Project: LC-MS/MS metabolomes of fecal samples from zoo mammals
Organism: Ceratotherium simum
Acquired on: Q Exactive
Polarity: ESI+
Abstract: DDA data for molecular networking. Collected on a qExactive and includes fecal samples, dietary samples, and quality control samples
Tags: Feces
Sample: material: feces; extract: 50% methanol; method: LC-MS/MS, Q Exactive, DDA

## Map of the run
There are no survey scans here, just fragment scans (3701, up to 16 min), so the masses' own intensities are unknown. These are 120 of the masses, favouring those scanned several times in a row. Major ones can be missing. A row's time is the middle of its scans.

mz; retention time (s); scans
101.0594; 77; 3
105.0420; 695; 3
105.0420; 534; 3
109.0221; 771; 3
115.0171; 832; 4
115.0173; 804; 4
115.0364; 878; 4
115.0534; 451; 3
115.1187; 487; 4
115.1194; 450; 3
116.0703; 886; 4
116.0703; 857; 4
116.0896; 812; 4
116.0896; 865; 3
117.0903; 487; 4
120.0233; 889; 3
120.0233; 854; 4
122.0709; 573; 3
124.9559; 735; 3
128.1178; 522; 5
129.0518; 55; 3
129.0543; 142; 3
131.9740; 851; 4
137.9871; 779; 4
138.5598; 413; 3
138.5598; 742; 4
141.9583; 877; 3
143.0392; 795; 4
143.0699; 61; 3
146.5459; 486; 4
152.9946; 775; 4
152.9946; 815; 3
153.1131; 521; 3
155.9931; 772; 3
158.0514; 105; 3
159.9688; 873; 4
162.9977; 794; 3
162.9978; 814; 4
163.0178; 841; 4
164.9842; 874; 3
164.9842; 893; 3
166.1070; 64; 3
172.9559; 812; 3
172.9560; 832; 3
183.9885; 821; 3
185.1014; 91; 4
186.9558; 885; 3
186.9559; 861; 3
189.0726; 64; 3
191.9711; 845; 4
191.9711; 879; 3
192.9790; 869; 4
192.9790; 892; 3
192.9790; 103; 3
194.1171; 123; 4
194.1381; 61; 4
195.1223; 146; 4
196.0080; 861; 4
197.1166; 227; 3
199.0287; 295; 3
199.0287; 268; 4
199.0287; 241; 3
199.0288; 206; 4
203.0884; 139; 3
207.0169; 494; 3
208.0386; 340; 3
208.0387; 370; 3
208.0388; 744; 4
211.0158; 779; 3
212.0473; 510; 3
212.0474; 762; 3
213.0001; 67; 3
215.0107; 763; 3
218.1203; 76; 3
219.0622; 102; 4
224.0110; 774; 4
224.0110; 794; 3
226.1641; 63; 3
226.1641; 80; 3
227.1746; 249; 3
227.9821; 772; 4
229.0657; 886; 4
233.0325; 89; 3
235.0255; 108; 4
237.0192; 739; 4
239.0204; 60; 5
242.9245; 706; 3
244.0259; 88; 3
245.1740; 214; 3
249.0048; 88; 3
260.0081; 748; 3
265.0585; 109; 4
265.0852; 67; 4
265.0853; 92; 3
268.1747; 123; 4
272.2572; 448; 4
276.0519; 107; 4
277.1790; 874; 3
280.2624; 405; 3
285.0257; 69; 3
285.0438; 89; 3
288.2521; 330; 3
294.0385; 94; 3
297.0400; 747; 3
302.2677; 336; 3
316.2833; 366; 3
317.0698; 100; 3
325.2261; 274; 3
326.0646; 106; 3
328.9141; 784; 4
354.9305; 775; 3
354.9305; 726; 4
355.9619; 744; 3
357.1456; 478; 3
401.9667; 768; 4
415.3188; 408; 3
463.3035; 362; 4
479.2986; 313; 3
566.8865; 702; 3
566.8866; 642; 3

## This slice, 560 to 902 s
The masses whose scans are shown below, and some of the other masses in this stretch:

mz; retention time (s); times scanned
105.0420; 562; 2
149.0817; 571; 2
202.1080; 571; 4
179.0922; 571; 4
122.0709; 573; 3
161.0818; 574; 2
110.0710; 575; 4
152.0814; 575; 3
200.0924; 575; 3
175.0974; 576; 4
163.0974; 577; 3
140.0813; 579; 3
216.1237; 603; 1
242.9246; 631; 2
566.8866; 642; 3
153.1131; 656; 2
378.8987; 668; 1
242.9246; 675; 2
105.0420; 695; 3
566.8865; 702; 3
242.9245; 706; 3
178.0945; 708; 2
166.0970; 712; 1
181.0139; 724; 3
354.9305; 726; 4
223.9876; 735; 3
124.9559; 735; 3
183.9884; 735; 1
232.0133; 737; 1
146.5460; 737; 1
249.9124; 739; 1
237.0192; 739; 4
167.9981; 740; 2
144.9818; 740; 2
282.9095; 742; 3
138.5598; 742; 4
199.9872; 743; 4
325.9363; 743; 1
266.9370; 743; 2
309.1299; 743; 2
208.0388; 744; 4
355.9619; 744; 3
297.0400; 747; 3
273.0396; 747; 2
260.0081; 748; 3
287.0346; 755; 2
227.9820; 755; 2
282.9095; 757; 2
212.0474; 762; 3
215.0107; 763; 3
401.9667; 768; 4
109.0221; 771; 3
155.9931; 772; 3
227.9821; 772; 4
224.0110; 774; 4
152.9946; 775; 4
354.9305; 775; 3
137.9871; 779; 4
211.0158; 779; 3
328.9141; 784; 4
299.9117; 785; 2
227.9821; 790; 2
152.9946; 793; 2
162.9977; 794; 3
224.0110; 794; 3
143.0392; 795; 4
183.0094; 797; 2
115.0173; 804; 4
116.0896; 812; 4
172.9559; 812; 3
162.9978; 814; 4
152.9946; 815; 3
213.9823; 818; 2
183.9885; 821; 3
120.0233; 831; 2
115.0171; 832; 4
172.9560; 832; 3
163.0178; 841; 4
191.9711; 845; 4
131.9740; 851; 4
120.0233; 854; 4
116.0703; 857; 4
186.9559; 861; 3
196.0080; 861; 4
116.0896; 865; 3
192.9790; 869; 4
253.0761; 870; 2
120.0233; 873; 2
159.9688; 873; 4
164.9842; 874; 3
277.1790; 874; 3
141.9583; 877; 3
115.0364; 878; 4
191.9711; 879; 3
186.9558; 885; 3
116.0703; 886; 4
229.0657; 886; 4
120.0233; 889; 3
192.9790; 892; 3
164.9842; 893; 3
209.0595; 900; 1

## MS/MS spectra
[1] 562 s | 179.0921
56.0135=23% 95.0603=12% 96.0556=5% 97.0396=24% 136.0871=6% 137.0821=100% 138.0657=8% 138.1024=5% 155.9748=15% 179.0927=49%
Tentative composition C8H11N4O+.
Fragment ions: 56.0135 C2H2NO+; 95.0603 C5H7N2+; 96.0556 C4H6N3+; 97.0396 C4H5N2O+; 136.0871 C7H10N3+; 137.0821 C6H9N4+; 138.0657 C6H8N3O+; 179.0927 C8H11N4O+ (precursor)

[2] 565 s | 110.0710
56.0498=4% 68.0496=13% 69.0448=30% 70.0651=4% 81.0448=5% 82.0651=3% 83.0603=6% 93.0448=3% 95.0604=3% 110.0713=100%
The ion is C5H8N3+.
Fragment ions: 56.0498 C3H6N+; 68.0496 C4H6N+; 69.0448 C3H5N2+; 70.0651 C4H8N+; 81.0448 C4H5N2+; 83.0603 C4H7N2+; 93.0448 C5H5N2+; 110.0713 C5H8N3+ (precursor)

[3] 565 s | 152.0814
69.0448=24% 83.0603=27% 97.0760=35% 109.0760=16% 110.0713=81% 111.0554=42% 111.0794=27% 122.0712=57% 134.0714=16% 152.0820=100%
The ion is C7H10N3O+.
Fragment ions: 69.0448 C3H5N2+; 83.0603 C4H7N2+; 97.0760 C5H9N2+; 109.0760 C6H9N2+; 110.0713 C5H8N3+; 111.0554 C5H7N2O+; 122.0712 C6H8N3+; 134.0714 C7H8N3+; 152.0820 C7H10N3O+ (precursor)

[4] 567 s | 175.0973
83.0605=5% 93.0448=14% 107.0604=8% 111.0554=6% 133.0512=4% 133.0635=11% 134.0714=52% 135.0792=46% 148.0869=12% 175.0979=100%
The ion is C9H11N4+.
Fragment ions: 83.0605 C4H7N2+; 93.0448 C5H5N2+; 107.0604 C6H7N2+; 133.0512 C6H5N4+; 133.0635 C7H7N3+•; 134.0714 C7H8N3+; 135.0792 C7H9N3+•; 148.0869 C8H10N3+; 175.0979 C9H11N4+ (precursor)

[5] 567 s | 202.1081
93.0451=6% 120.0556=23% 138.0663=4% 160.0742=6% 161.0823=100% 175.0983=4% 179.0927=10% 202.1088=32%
The ion is C10H12N5+.
Fragment ions: 93.0451 C5H5N2+; 120.0556 C6H6N3+; 161.0823 C8H9N4+; 175.0983 C9H11N4+; 202.1088 C10H12N5+ (precursor)

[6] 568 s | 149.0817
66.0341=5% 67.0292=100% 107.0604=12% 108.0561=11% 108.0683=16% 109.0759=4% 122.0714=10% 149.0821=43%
The ion is C7H9N4+.
Fragment ions: 66.0341 C4H4N+; 67.0292 C3H3N2+; 107.0604 C6H7N2+; 108.0561 C5H6N3+; 108.0683 C6H8N2+•; 109.0759 C6H9N2+; 122.0714 C6H8N3+; 149.0821 C7H9N4+ (precursor)

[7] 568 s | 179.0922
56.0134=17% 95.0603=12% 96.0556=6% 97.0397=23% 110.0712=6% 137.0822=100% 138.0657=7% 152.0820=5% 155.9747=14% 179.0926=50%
Tentative composition C8H11N4O+.
Fragment ions: 56.0134 C2H2NO+; 95.0603 C5H7N2+; 96.0556 C4H6N3+; 97.0397 C4H5N2O+; 110.0712 C5H8N3+; 137.0822 C6H9N4+; 138.0657 C6H8N3O+; 152.0820 C7H10N3O+; 179.0926 C8H11N4O+ (precursor)

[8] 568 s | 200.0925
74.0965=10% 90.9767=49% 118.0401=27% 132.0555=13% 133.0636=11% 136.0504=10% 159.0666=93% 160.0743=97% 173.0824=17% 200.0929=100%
The ion is C10H10N5+.
Fragment ions: 118.0401 C6H4N3+; 132.0555 C7H6N3+; 133.0636 C7H7N3+•; 159.0666 C8H7N4+; 160.0743 C8H8N4+•; 173.0824 C9H9N4+; 200.0929 C10H10N5+ (precursor)

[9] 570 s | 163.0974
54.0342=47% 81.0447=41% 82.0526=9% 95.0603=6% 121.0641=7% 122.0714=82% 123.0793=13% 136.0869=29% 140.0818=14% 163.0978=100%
The ion is C8H11N4+.
Fragment ions: 54.0342 C3H4N+; 81.0447 C4H5N2+; 95.0603 C5H7N2+; 122.0714 C6H8N3+; 123.0793 C6H9N3+•; 136.0869 C7H10N3+; 163.0978 C8H11N4+ (precursor)

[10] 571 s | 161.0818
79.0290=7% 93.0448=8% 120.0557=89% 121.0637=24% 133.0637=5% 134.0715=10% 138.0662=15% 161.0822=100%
The ion is C8H9N4+.
Fragment ions: 79.0290 C4H3N2+; 93.0448 C5H5N2+; 120.0557 C6H6N3+; 121.0637 C6H7N3+•; 134.0715 C7H8N3+; 161.0822 C8H9N4+ (precursor)

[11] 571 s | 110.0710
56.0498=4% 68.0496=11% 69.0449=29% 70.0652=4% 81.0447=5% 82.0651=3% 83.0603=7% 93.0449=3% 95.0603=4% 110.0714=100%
The ion is C5H8N3+.
Fragment ions: 56.0498 C3H6N+; 68.0496 C4H6N+; 69.0449 C3H5N2+; 70.0652 C4H8N+; 81.0447 C4H5N2+; 83.0603 C4H7N2+; 93.0449 C5H5N2+; 110.0714 C5H8N3+ (precursor)

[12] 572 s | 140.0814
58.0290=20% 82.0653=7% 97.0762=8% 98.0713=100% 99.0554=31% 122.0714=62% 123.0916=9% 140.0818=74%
The ion is C6H10N3O+. Class: Organonitrogen compounds.
Fragment ions: 58.0290 C2H4NO+; 82.0653 C5H8N+; 97.0762 C5H9N2+; 98.0713 C4H8N3+; 99.0554 C4H7N2O+; 122.0714 C6H8N3+; 140.0818 C6H10N3O+ (precursor)

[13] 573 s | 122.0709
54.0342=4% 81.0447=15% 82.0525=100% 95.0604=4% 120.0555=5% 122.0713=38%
The ion is C6H8N3+.
Fragment ions: 54.0342 C3H4N+; 81.0447 C4H5N2+; 95.0604 C5H7N2+; 122.0713 C6H8N3+ (precursor)

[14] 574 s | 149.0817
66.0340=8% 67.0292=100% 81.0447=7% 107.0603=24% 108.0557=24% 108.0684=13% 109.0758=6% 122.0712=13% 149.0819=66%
The ion is C7H9N4+.
Fragment ions: 66.0340 C4H4N+; 67.0292 C3H3N2+; 81.0447 C4H5N2+; 107.0603 C6H7N2+; 108.0557 C5H6N3+; 108.0684 C6H8N2+•; 109.0758 C6H9N2+; 122.0712 C6H8N3+; 149.0819 C7H9N4+ (precursor)

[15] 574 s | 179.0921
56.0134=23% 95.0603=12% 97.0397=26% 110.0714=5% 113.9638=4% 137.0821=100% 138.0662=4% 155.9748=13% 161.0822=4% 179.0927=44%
Tentative composition C8H11N4O+.
Fragment ions: 56.0134 C2H2NO+; 95.0603 C5H7N2+; 97.0397 C4H5N2O+; 110.0714 C5H8N3+; 137.0821 C6H9N4+; 138.0662 C6H8N3O+; 161.0822 C8H9N4+; 179.0927 C8H11N4O+ (precursor)

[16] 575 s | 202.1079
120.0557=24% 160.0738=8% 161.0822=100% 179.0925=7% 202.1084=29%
The ion is C10H12N5+.
Fragment ions: 120.0557 C6H6N3+; 161.0822 C8H9N4+; 202.1084 C10H12N5+ (precursor)

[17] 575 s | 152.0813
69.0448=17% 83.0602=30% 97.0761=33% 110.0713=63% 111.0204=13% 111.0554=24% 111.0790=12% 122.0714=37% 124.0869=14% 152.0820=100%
The ion is C7H10N3O+.
Fragment ions: 69.0448 C3H5N2+; 83.0602 C4H7N2+; 97.0761 C5H9N2+; 110.0713 C5H8N3+; 111.0554 C5H7N2O+; 122.0714 C6H8N3+; 124.0869 C6H10N3+; 152.0820 C7H10N3O+ (precursor)

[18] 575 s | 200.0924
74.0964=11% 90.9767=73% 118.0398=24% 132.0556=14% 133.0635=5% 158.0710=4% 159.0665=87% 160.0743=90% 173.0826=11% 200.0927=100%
The ion is C10H10N5+.
Fragment ions: 118.0398 C6H4N3+; 132.0556 C7H6N3+; 158.0710 C9H8N3+; 159.0665 C8H7N4+; 160.0743 C8H8N4+•; 173.0826 C9H9N4+; 200.0927 C10H10N5+ (precursor)

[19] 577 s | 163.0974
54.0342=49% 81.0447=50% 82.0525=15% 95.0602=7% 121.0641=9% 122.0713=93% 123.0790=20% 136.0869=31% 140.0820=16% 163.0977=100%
The ion is C8H11N4+.
Fragment ions: 54.0342 C3H4N+; 81.0447 C4H5N2+; 95.0602 C5H7N2+; 121.0641 C6H7N3+•; 122.0713 C6H8N3+; 123.0790 C6H9N3+•; 136.0869 C7H10N3+; 163.0977 C8H11N4+ (precursor)

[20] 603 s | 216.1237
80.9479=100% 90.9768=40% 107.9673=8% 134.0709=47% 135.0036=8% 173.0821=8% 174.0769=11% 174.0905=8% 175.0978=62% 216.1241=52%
The ion is C11H14N5+. Another ion of the same compound would help confirm this.

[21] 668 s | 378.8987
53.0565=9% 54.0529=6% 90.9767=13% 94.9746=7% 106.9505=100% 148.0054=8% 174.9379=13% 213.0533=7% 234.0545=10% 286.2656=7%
Reads as inorganic or metal-containing ion.

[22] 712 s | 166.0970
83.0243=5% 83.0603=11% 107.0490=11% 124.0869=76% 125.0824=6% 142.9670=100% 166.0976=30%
Tentative composition C8H12N3O+.

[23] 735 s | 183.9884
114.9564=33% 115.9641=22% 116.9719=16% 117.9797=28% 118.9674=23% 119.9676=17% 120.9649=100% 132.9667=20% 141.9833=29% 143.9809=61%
Reads as inorganic or metal-containing ion.

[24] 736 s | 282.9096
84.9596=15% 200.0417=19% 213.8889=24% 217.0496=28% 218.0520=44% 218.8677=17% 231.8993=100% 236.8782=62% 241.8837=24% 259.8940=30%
Reads as inorganic or metal-containing ion.

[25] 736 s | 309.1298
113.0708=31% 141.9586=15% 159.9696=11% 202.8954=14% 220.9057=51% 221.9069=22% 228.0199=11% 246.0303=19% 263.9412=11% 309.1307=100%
Low-mass fragments fit 113.0708 C5H9N2O+. No formula scored well. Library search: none.

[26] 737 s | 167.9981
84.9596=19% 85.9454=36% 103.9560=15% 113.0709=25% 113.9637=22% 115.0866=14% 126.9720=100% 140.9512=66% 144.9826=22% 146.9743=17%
Reads as inorganic or metal-containing ion.

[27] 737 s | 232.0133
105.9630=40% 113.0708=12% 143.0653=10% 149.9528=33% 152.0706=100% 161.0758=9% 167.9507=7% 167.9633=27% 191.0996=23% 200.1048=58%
No formula scored well. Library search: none.

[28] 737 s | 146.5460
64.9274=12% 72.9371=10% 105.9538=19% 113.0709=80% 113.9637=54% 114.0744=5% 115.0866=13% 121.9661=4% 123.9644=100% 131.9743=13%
Reads as inorganic or metal-containing ion.

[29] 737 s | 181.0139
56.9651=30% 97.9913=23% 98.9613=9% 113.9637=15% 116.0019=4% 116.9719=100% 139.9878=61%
Reads as inorganic or metal-containing ion.

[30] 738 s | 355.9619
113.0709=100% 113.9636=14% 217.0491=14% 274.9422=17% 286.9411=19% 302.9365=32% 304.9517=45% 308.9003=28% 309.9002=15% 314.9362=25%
Reads as inorganic or metal-containing ion.

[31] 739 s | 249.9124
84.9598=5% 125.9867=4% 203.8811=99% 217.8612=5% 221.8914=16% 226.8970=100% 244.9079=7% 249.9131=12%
Reads as inorganic or metal-containing ion.

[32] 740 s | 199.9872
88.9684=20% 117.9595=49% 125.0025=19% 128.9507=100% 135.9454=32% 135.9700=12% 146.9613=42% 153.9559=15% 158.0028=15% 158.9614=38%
Reads as inorganic or metal-containing ion.

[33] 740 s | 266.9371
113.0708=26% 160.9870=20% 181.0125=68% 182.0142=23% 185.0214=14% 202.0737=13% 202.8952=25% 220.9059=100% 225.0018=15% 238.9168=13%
Reads as inorganic or metal-containing ion. A better scan would help confirm this.

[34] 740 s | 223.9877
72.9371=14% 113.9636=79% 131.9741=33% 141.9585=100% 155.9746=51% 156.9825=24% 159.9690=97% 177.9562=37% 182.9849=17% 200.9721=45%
Reads as inorganic or metal-containing ion.

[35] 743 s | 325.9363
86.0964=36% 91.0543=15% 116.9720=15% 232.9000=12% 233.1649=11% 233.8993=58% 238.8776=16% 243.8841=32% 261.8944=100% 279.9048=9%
Reads as inorganic or metal-containing ion.

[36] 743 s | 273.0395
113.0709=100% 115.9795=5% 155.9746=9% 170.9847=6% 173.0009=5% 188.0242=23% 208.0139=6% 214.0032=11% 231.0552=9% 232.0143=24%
Probably not a sample metabolite as such: iron adduct ion, FeC8H15N3O4+.

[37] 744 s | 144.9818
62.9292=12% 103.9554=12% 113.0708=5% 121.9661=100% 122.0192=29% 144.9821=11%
Reads as inorganic or metal-containing ion.

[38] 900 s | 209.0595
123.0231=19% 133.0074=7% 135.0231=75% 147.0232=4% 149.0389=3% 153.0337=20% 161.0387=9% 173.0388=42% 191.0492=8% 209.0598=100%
Neutral losses: 2 H2O to 173.0388. Tentative formulas, best first: C14H9O2+, score 0.87. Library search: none.

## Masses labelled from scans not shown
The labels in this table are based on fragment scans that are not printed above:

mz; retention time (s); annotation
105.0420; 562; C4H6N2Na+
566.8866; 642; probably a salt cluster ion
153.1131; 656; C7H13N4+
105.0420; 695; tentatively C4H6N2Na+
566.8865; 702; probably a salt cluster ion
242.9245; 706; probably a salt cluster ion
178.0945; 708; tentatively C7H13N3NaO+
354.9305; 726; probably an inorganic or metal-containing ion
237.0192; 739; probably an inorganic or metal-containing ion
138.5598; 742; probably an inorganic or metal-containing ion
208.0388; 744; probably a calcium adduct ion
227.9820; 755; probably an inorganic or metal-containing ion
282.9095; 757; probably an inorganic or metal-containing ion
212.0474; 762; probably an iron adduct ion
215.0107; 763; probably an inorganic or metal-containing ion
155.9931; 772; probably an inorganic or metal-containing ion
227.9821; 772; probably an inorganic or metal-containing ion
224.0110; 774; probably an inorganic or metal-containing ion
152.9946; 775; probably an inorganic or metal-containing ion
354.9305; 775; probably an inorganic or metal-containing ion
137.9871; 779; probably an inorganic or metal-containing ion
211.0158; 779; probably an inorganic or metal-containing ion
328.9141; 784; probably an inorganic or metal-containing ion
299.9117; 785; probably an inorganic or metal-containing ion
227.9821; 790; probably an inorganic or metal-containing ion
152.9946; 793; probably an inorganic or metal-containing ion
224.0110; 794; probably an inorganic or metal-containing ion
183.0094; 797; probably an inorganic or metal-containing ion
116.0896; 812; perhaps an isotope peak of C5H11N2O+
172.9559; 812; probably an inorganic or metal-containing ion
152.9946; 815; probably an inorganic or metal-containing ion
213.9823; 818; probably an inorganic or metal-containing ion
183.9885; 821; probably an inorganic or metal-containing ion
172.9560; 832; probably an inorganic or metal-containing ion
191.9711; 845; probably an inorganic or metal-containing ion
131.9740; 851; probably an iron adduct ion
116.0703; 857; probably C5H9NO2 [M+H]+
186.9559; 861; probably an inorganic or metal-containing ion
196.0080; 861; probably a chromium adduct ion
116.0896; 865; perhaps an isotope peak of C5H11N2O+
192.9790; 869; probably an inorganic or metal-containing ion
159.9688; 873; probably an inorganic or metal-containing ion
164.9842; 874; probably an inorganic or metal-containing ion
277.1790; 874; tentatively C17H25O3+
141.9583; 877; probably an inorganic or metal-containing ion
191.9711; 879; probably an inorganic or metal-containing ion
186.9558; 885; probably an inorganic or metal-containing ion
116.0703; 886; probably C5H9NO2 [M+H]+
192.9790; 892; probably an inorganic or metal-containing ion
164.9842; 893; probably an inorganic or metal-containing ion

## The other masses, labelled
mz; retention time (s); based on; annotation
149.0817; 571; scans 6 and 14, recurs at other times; C7H9N4+ (perhaps background, or a peak's tail)
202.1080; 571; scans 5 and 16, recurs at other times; C10H12N5+ (perhaps background, or a peak's tail)
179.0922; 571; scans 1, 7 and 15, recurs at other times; tentatively C8H11N4O+ (perhaps background, or a peak's tail)
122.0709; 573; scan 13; C6H8N3+
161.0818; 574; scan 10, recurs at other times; C8H9N4+ (perhaps background, or a peak's tail)
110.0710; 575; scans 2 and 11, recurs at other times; C5H8N3+ (perhaps background, or a peak's tail)
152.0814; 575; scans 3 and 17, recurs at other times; C7H10N3O+ (perhaps background, or a peak's tail)
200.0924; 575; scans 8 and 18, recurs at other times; C10H10N5+ (perhaps background, or a peak's tail)
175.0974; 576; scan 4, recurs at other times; C9H11N4+ (perhaps background, or a peak's tail)
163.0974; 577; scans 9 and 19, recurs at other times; C8H11N4+ (perhaps background, or a peak's tail)
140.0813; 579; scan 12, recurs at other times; C6H10N3O+ (perhaps background, or a peak's tail)
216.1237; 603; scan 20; probably C11H14N5+
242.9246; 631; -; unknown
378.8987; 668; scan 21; probably an inorganic or metal-containing ion
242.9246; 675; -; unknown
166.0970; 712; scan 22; tentatively C8H12N3O+
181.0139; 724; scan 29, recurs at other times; probably an inorganic or metal-containing ion (perhaps background, or a peak's tail)
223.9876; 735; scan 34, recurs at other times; probably an inorganic or metal-containing ion (perhaps background, or a peak's tail)
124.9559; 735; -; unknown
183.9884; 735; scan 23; probably an inorganic or metal-containing ion
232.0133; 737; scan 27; unknown
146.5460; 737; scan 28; probably an inorganic or metal-containing ion
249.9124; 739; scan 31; probably an inorganic or metal-containing ion
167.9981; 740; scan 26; probably an inorganic or metal-containing ion
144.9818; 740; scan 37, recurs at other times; probably an inorganic or metal-containing ion (perhaps background, or a peak's tail)
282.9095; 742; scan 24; probably an inorganic or metal-containing ion
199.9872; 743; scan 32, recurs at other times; probably an inorganic or metal-containing ion (perhaps background, or a peak's tail)
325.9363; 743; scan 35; probably an inorganic or metal-containing ion
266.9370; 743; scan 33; probably an inorganic or metal-containing ion
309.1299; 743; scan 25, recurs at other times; unknown (perhaps background, or a peak's tail)
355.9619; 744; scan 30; probably an inorganic or metal-containing ion
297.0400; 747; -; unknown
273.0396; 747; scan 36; probably an iron adduct ion
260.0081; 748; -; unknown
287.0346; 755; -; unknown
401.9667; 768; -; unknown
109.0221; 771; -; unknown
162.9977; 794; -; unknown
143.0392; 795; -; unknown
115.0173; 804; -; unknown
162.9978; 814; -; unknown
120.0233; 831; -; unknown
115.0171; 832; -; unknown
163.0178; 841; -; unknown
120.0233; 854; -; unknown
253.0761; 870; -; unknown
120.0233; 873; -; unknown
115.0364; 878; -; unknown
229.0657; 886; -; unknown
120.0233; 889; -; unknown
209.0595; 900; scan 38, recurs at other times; unknown (perhaps background, or a peak's tail)